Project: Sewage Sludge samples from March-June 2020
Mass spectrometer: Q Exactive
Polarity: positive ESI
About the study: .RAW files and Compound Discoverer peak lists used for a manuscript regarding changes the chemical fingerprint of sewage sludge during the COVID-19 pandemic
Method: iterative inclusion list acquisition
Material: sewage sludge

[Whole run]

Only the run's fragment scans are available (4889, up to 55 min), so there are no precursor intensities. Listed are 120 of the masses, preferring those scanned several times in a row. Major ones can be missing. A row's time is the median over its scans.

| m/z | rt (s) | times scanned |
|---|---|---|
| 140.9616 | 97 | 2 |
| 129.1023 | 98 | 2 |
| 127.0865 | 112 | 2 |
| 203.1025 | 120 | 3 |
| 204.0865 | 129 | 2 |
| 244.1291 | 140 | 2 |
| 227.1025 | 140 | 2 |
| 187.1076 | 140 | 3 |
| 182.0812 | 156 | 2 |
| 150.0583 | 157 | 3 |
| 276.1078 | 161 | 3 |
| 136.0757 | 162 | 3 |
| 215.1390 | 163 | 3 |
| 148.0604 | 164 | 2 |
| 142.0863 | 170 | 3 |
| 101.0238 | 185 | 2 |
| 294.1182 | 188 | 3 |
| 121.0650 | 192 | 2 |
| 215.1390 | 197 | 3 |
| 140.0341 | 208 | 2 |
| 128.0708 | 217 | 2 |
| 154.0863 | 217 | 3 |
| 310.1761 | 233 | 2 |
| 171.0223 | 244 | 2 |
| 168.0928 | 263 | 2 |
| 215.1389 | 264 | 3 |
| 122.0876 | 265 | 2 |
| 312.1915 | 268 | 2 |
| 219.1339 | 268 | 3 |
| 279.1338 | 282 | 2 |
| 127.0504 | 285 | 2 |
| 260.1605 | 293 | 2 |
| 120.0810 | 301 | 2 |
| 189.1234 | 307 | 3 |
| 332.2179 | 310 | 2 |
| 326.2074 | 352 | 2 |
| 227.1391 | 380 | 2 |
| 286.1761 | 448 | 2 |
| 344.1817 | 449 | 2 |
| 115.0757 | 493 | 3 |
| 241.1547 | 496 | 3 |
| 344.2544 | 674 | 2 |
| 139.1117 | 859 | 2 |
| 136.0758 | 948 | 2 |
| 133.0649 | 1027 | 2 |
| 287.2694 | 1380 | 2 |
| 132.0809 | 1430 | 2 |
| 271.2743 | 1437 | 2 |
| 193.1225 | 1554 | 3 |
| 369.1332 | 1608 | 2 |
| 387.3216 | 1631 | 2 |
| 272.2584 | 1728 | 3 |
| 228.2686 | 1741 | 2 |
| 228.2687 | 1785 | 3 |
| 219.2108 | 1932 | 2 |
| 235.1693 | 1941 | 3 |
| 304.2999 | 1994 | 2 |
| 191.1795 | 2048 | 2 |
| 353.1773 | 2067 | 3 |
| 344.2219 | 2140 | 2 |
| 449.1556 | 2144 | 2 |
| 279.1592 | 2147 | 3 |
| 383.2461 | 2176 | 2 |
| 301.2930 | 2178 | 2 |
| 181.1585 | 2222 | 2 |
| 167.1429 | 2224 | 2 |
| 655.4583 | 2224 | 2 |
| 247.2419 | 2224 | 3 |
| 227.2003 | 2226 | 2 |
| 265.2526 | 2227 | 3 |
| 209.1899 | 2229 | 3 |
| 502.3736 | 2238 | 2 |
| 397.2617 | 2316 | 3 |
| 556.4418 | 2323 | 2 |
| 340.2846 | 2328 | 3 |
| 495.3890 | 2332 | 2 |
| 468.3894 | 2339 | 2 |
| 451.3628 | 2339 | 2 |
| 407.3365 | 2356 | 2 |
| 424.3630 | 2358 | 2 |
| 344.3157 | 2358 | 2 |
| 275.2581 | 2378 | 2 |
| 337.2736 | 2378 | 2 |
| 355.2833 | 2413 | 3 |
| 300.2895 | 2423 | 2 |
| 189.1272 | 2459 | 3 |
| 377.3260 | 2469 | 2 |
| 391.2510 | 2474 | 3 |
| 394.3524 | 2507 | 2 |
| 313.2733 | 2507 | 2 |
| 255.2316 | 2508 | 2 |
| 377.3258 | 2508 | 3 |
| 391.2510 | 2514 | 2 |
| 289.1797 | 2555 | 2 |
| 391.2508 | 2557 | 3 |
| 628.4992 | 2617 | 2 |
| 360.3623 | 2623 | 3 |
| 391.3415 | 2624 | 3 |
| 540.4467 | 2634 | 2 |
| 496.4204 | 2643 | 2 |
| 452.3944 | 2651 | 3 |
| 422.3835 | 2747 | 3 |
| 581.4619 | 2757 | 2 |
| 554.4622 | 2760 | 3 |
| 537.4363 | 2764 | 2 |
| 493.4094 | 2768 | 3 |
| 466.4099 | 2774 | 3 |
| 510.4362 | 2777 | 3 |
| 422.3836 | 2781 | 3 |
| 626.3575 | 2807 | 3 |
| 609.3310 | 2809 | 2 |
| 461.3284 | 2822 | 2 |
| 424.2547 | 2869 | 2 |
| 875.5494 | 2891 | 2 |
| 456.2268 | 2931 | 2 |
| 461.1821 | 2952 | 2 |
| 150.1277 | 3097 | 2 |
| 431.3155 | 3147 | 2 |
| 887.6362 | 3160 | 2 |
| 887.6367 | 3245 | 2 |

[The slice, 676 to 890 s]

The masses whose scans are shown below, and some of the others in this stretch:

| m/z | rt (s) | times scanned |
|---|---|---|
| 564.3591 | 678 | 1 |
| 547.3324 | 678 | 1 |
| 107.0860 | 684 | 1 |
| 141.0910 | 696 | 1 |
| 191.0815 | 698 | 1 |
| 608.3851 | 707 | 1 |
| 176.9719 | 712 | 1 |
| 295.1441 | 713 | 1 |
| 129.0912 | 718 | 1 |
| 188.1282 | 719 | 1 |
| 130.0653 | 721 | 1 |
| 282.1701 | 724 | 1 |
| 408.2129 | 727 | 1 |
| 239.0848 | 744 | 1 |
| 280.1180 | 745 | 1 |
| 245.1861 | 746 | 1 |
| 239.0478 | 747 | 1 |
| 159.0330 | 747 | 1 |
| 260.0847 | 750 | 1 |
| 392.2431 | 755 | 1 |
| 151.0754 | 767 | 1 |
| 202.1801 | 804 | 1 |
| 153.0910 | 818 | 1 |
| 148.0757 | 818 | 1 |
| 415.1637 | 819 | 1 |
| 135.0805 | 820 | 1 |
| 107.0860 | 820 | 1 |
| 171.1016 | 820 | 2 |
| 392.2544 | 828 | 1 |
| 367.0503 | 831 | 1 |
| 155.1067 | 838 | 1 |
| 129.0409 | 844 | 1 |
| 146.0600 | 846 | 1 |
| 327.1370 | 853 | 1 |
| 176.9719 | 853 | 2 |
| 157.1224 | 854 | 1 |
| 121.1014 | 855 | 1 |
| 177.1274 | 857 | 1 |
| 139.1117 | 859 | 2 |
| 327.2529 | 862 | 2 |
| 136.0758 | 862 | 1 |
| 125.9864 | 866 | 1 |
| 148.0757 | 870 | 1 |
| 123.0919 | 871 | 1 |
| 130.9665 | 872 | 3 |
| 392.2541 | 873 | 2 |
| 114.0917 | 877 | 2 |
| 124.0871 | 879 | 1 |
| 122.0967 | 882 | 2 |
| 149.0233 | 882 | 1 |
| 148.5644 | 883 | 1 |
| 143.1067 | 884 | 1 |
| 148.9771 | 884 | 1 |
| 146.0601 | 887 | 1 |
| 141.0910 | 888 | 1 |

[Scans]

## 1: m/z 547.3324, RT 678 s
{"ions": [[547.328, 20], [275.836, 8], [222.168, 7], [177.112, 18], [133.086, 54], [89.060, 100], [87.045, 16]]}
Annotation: [M+H]+ of C24H50O13, probably dodecaethylene glycol, OCCOCCOCCOCCOCCOCCOCCOCCOCCOCCOCCOCCO. Class: Organooxygen compounds.
Chance of each structure for C24H50O13 [M+H]+: dodecaethylene glycol, OCCOCCOCCOCCOCCOCCOCCOCCOCCOCCOCCOCCO: 0.84; other: 0.16
Fragment ions: 547.328 C24H51O13+ precursor; 133.086 C6H13O3+; 89.060 C4H9O2+; 87.045 C4H7O2+

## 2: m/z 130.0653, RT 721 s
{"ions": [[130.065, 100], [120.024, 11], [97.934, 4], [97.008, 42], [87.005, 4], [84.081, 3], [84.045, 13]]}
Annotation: Composition C9H8N+; not identified further. This scan alone may not settle the call.

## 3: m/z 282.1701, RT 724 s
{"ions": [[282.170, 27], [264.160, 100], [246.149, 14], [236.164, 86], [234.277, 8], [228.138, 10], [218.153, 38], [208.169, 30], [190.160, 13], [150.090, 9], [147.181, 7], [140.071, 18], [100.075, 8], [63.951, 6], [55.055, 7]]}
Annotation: C15H24NO4+; most likely C15H23NO4 as [M+H]+. No structure assigned.
Chance of each structure for C15H23NO4 [M+H]+: Myxofacycline C, CC(C)CCCCC(=O)c1cc(CCCC(=O)O)no1: 0.09; CCC1C(=O)NC(C=O)(C(O)C2C=CCCC2)C1(C)O: 0.07; Dainic Acid A, CC(C)=CCC=C(C)C1CNC(C(=O)O)C1CC(=O)O: 0.06; CC12OC(=O)C1(CC1CCCCC1)NC(=O)C2CCO (in silico): 0.04; CC=CCCCCC(O)C12NC(=O)C(C)C1(C)OC2=O: 0.04; other: 0.70
Fragment ions: 282.170 C15H24NO4+ precursor; 264.160 C15H22NO3+ (loss of H2O); 246.149 C15H20NO2+ (loss of 2 H2O); 228.138 C15H18NO+ (loss of 3 H2O); 190.160 C13H20N+ (loss of C2H4O4); 140.071 C7H10NO2+; 100.075 C5H10NO+; 55.055 C4H7+

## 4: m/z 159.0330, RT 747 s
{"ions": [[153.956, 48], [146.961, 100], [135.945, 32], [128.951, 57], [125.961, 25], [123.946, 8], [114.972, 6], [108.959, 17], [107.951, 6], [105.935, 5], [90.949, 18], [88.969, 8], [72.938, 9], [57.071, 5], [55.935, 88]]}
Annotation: Reads as inorganic or metal-containing ion.

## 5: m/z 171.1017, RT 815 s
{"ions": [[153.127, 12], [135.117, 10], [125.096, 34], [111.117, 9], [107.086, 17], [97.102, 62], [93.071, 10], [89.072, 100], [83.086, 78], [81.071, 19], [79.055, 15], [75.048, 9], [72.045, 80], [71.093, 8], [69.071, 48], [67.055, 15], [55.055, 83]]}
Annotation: Composition C9H15O3+; not identified further.
Chance of each structure: Azelaic acid, O=C(O)CCCCCCCC(=O)O as [M+H-H2O]+: 0.21; 4-hydroxybut-2-enyl 3-methylbut-2-enoate, CC(C)=CC(=O)OCC=CCO as [M+H]+: 0.07; other: 0.72
Fragment ions: 125.096 C8H13O+ (loss of CH2O2); 107.086 C8H11+ (loss of CH2O2 + H2O); 97.102 C7H13+ (loss of C2H2O3); 93.071 C7H9+ (loss of C2H6O3); 83.086 C6H11+ (loss of C3H4O3); 81.071 C6H9+ (loss of C3H6O3); 79.055 C6H7+ (loss of C3H8O3); 69.071 C5H9+; 67.055 C5H7+; 55.055 C4H7+

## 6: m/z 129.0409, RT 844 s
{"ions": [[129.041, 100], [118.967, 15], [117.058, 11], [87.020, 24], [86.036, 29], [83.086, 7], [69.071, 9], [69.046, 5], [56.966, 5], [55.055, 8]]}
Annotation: Tentatively Terbuthylazine-TP MT24 (LM1), Nc1nc(O)nc(O)n1 or a related isomer (C3H4N4O2, [M+H]+).

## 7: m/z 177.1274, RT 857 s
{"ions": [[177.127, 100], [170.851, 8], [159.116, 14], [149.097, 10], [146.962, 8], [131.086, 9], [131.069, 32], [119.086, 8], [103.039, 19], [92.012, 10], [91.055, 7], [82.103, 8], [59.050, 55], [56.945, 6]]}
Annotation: Best ion formula, uncertain: C12H17O+. This spectrum alone may not be enough to confirm it.

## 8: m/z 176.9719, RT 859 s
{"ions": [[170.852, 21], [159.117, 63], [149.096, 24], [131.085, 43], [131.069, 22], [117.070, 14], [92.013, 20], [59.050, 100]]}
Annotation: Unknown.

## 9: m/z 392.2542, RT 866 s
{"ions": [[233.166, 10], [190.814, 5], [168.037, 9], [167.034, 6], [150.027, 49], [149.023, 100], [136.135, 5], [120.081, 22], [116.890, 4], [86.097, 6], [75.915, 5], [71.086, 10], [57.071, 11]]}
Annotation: Best ion formula, uncertain: C21H34N3O4+. This spectrum alone may not be enough to confirm it.
Chance of each structure for C21H33N3O4 [M+H]+: CC(C)(C)C(=O)Nc1cc(NC(=O)C(C)(C)C)c(O)c(NC(=O)C(C)(C)C)c1 (in silico): 0.12; other: 0.88
Fragment ions: 233.166 C14H21N2O+; 167.034 C8H7O4+; 149.023 C8H5O3+; 120.081 C8H10N+; 86.097 C5H12N+; 71.086 C5H11+; 57.071 C4H9+

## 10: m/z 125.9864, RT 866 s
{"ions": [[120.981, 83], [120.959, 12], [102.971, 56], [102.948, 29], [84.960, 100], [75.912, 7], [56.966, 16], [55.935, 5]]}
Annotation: Reads as inorganic or metal-containing ion.

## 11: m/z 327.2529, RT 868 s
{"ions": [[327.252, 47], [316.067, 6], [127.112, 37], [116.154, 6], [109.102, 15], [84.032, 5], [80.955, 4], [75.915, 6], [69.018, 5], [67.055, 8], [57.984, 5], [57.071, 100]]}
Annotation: Best ion formula, uncertain: C19H35O4+.
Fragment ions: 327.252 C19H35O4+ precursor; 127.112 C8H15O+; 109.102 C8H13+; 67.055 C5H7+; 57.071 C4H9+

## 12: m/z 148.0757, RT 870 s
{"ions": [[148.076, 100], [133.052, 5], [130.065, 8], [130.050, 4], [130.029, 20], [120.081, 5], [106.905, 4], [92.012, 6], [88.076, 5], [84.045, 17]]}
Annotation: C9H10NO+; most likely C9H9NO as [M+H]+. No structure assigned.

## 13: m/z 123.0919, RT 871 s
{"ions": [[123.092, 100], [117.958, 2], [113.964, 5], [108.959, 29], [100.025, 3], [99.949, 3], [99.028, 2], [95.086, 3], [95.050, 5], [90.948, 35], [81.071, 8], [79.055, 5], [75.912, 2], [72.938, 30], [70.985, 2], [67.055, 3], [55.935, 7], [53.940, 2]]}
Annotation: Best ion formula, uncertain: C7H11N2+. This spectrum alone may not be enough to confirm it.

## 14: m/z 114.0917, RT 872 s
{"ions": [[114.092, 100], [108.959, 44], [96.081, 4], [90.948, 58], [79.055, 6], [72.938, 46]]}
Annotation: Best ion formula, uncertain: C6H12NO+. Some main peaks are unassigned, so the spectrum may be mixed.

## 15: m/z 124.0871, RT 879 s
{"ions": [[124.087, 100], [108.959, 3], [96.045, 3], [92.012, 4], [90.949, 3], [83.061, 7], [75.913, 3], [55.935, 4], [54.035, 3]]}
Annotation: Best ion formula, uncertain: C6H10N3+. This scan alone may not settle the call.

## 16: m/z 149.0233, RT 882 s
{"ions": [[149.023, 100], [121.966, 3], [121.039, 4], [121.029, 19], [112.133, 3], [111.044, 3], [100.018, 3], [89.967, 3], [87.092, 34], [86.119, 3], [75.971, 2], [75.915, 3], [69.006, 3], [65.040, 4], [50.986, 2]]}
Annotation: Composition C8H5O3+; not identified further.

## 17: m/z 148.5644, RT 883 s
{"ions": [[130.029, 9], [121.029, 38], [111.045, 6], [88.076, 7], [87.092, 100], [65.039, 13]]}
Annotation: Unassigned.

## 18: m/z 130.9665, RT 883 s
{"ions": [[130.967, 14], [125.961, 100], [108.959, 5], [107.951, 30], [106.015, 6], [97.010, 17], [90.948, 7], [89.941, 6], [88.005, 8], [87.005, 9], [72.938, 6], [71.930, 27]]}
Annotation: Reads as inorganic or metal-containing ion.

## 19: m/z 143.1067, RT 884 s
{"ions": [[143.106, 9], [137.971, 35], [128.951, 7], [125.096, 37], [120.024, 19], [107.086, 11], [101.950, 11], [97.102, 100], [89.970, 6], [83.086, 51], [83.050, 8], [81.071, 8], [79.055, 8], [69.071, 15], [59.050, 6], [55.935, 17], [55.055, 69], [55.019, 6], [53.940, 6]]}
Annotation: [M+H]+ of C8H14O2; best candidate, uncertain: gamma-Octanolactone, CCCCC1CCC(=O)O1. Class: Lactones.
Chance of each structure for C8H14O2 [M+H]+: gamma-Octanolactone, CCCCC1CCC(=O)O1: 0.51; CCCC1CCCC(=O)O1: 0.17; other: 0.32
Fragment ions: 143.106 C8H15O2+ precursor; 125.096 C8H13O+ (loss of H2O); 107.086 C8H11+ (loss of 2 H2O); 97.102 C7H13+ (loss of CH2O2); 83.086 C6H11+ (loss of C2H4O2); 83.050 C5H7O+ (loss of C3H8O); 81.071 C6H9+ (loss of C2H6O2); 79.055 C6H7+; 69.071 C5H9+ (loss of C3H6O2); 59.050 C3H7O+ (loss of C5H8O); 55.055 C4H7+ (loss of C4H8O2)

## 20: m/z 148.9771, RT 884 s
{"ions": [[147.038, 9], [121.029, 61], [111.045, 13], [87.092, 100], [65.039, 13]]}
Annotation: No confident match or formula.

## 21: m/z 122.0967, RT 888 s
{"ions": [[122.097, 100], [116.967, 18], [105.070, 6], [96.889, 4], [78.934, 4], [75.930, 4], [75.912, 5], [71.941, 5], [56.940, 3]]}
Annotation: Best ion formula, uncertain: C8H12N+. This scan alone may not settle the call.

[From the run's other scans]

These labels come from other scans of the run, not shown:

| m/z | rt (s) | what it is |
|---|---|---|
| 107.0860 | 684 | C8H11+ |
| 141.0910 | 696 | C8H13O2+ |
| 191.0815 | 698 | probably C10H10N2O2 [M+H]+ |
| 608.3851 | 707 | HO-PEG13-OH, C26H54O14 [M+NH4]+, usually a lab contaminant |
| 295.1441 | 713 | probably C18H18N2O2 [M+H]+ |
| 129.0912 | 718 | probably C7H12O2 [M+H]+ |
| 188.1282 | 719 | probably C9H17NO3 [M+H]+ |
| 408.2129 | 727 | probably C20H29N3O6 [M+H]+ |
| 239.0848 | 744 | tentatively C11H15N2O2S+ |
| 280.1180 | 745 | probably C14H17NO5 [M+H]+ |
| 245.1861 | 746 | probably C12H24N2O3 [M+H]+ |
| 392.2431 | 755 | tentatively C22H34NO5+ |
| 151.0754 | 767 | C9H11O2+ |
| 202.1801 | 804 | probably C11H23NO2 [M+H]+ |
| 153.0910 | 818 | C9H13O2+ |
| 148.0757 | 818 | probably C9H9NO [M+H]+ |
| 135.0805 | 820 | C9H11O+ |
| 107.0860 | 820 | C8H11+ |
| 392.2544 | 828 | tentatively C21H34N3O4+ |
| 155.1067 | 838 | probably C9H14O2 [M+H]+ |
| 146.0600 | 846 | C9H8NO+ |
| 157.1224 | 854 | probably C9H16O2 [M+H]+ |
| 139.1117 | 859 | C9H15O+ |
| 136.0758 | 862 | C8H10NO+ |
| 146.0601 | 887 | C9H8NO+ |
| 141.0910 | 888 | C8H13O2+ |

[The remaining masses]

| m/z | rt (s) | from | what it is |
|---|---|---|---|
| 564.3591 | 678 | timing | probably [M+NH4]+ of the molecule that gives 547.3324 (likely dodecaethylene glycol), usually a lab contaminant |
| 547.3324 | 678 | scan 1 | likely dodecaethylene glycol, C24H50O13 [M+H]+, usually a lab contaminant |
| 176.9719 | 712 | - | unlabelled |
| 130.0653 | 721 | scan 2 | probably C9H8N+ |
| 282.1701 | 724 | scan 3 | probably C15H23NO4 [M+H]+ |
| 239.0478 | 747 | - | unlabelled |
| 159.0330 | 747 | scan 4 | probably an inorganic or metal-containing ion |
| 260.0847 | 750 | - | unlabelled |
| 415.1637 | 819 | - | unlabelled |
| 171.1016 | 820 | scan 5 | C9H15O3+ |
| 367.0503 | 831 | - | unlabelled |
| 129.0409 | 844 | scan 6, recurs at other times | tentatively Terbuthylazine-TP MT24 (LM1) or an isomer, C3H4N4O2 [M+H]+ (perhaps background, or a peak's tail) |
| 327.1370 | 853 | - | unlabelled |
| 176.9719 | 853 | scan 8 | unlabelled |
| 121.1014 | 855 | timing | probably [M+H-2H2O]+ of the molecule that gives 157.1224 (C9H16O2) |
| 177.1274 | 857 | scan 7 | tentatively C12H17O+ |
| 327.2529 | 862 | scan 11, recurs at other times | tentatively C19H35O4+ (perhaps background, or a peak's tail) |
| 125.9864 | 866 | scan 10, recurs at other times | probably an inorganic or metal-containing ion (perhaps background, or a peak's tail) |
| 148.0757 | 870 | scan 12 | probably C9H9NO [M+H]+ |
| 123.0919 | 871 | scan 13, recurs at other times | tentatively C7H11N2+ (perhaps background, or a peak's tail) |
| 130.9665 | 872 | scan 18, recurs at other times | probably an inorganic or metal-containing ion (perhaps background, or a peak's tail) |
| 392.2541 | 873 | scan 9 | tentatively C21H34N3O4+ |
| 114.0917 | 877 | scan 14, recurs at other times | tentatively C6H12NO+ (the spectrum may be mixed) (perhaps background, or a peak's tail) |
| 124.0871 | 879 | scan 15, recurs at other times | tentatively C6H10N3+ (perhaps background, or a peak's tail) |
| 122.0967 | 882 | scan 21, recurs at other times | tentatively C8H12N+ (perhaps background, or a peak's tail) |
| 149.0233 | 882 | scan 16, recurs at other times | probably C8H5O3+ (perhaps background, or a peak's tail) |
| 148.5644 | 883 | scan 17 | unlabelled |
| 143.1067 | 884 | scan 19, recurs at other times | tentatively gamma-Octanolactone, C8H14O2 [M+H]+ (perhaps background, or a peak's tail) |
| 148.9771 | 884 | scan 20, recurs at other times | unlabelled (perhaps background, or a peak's tail) |

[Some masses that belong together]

- At 678 s, 2 masses probably come from one molecule, likely dodecaethylene glycol (C24H50O13), usually a lab contaminant: 547.3324 [M+H]+ and 564.3591 [M+NH4]+.
- At 854 s, 2 masses probably come from one molecule, C9H16O2: 157.1224 [M+H]+ and 121.1014 [M+H-2H2O]+.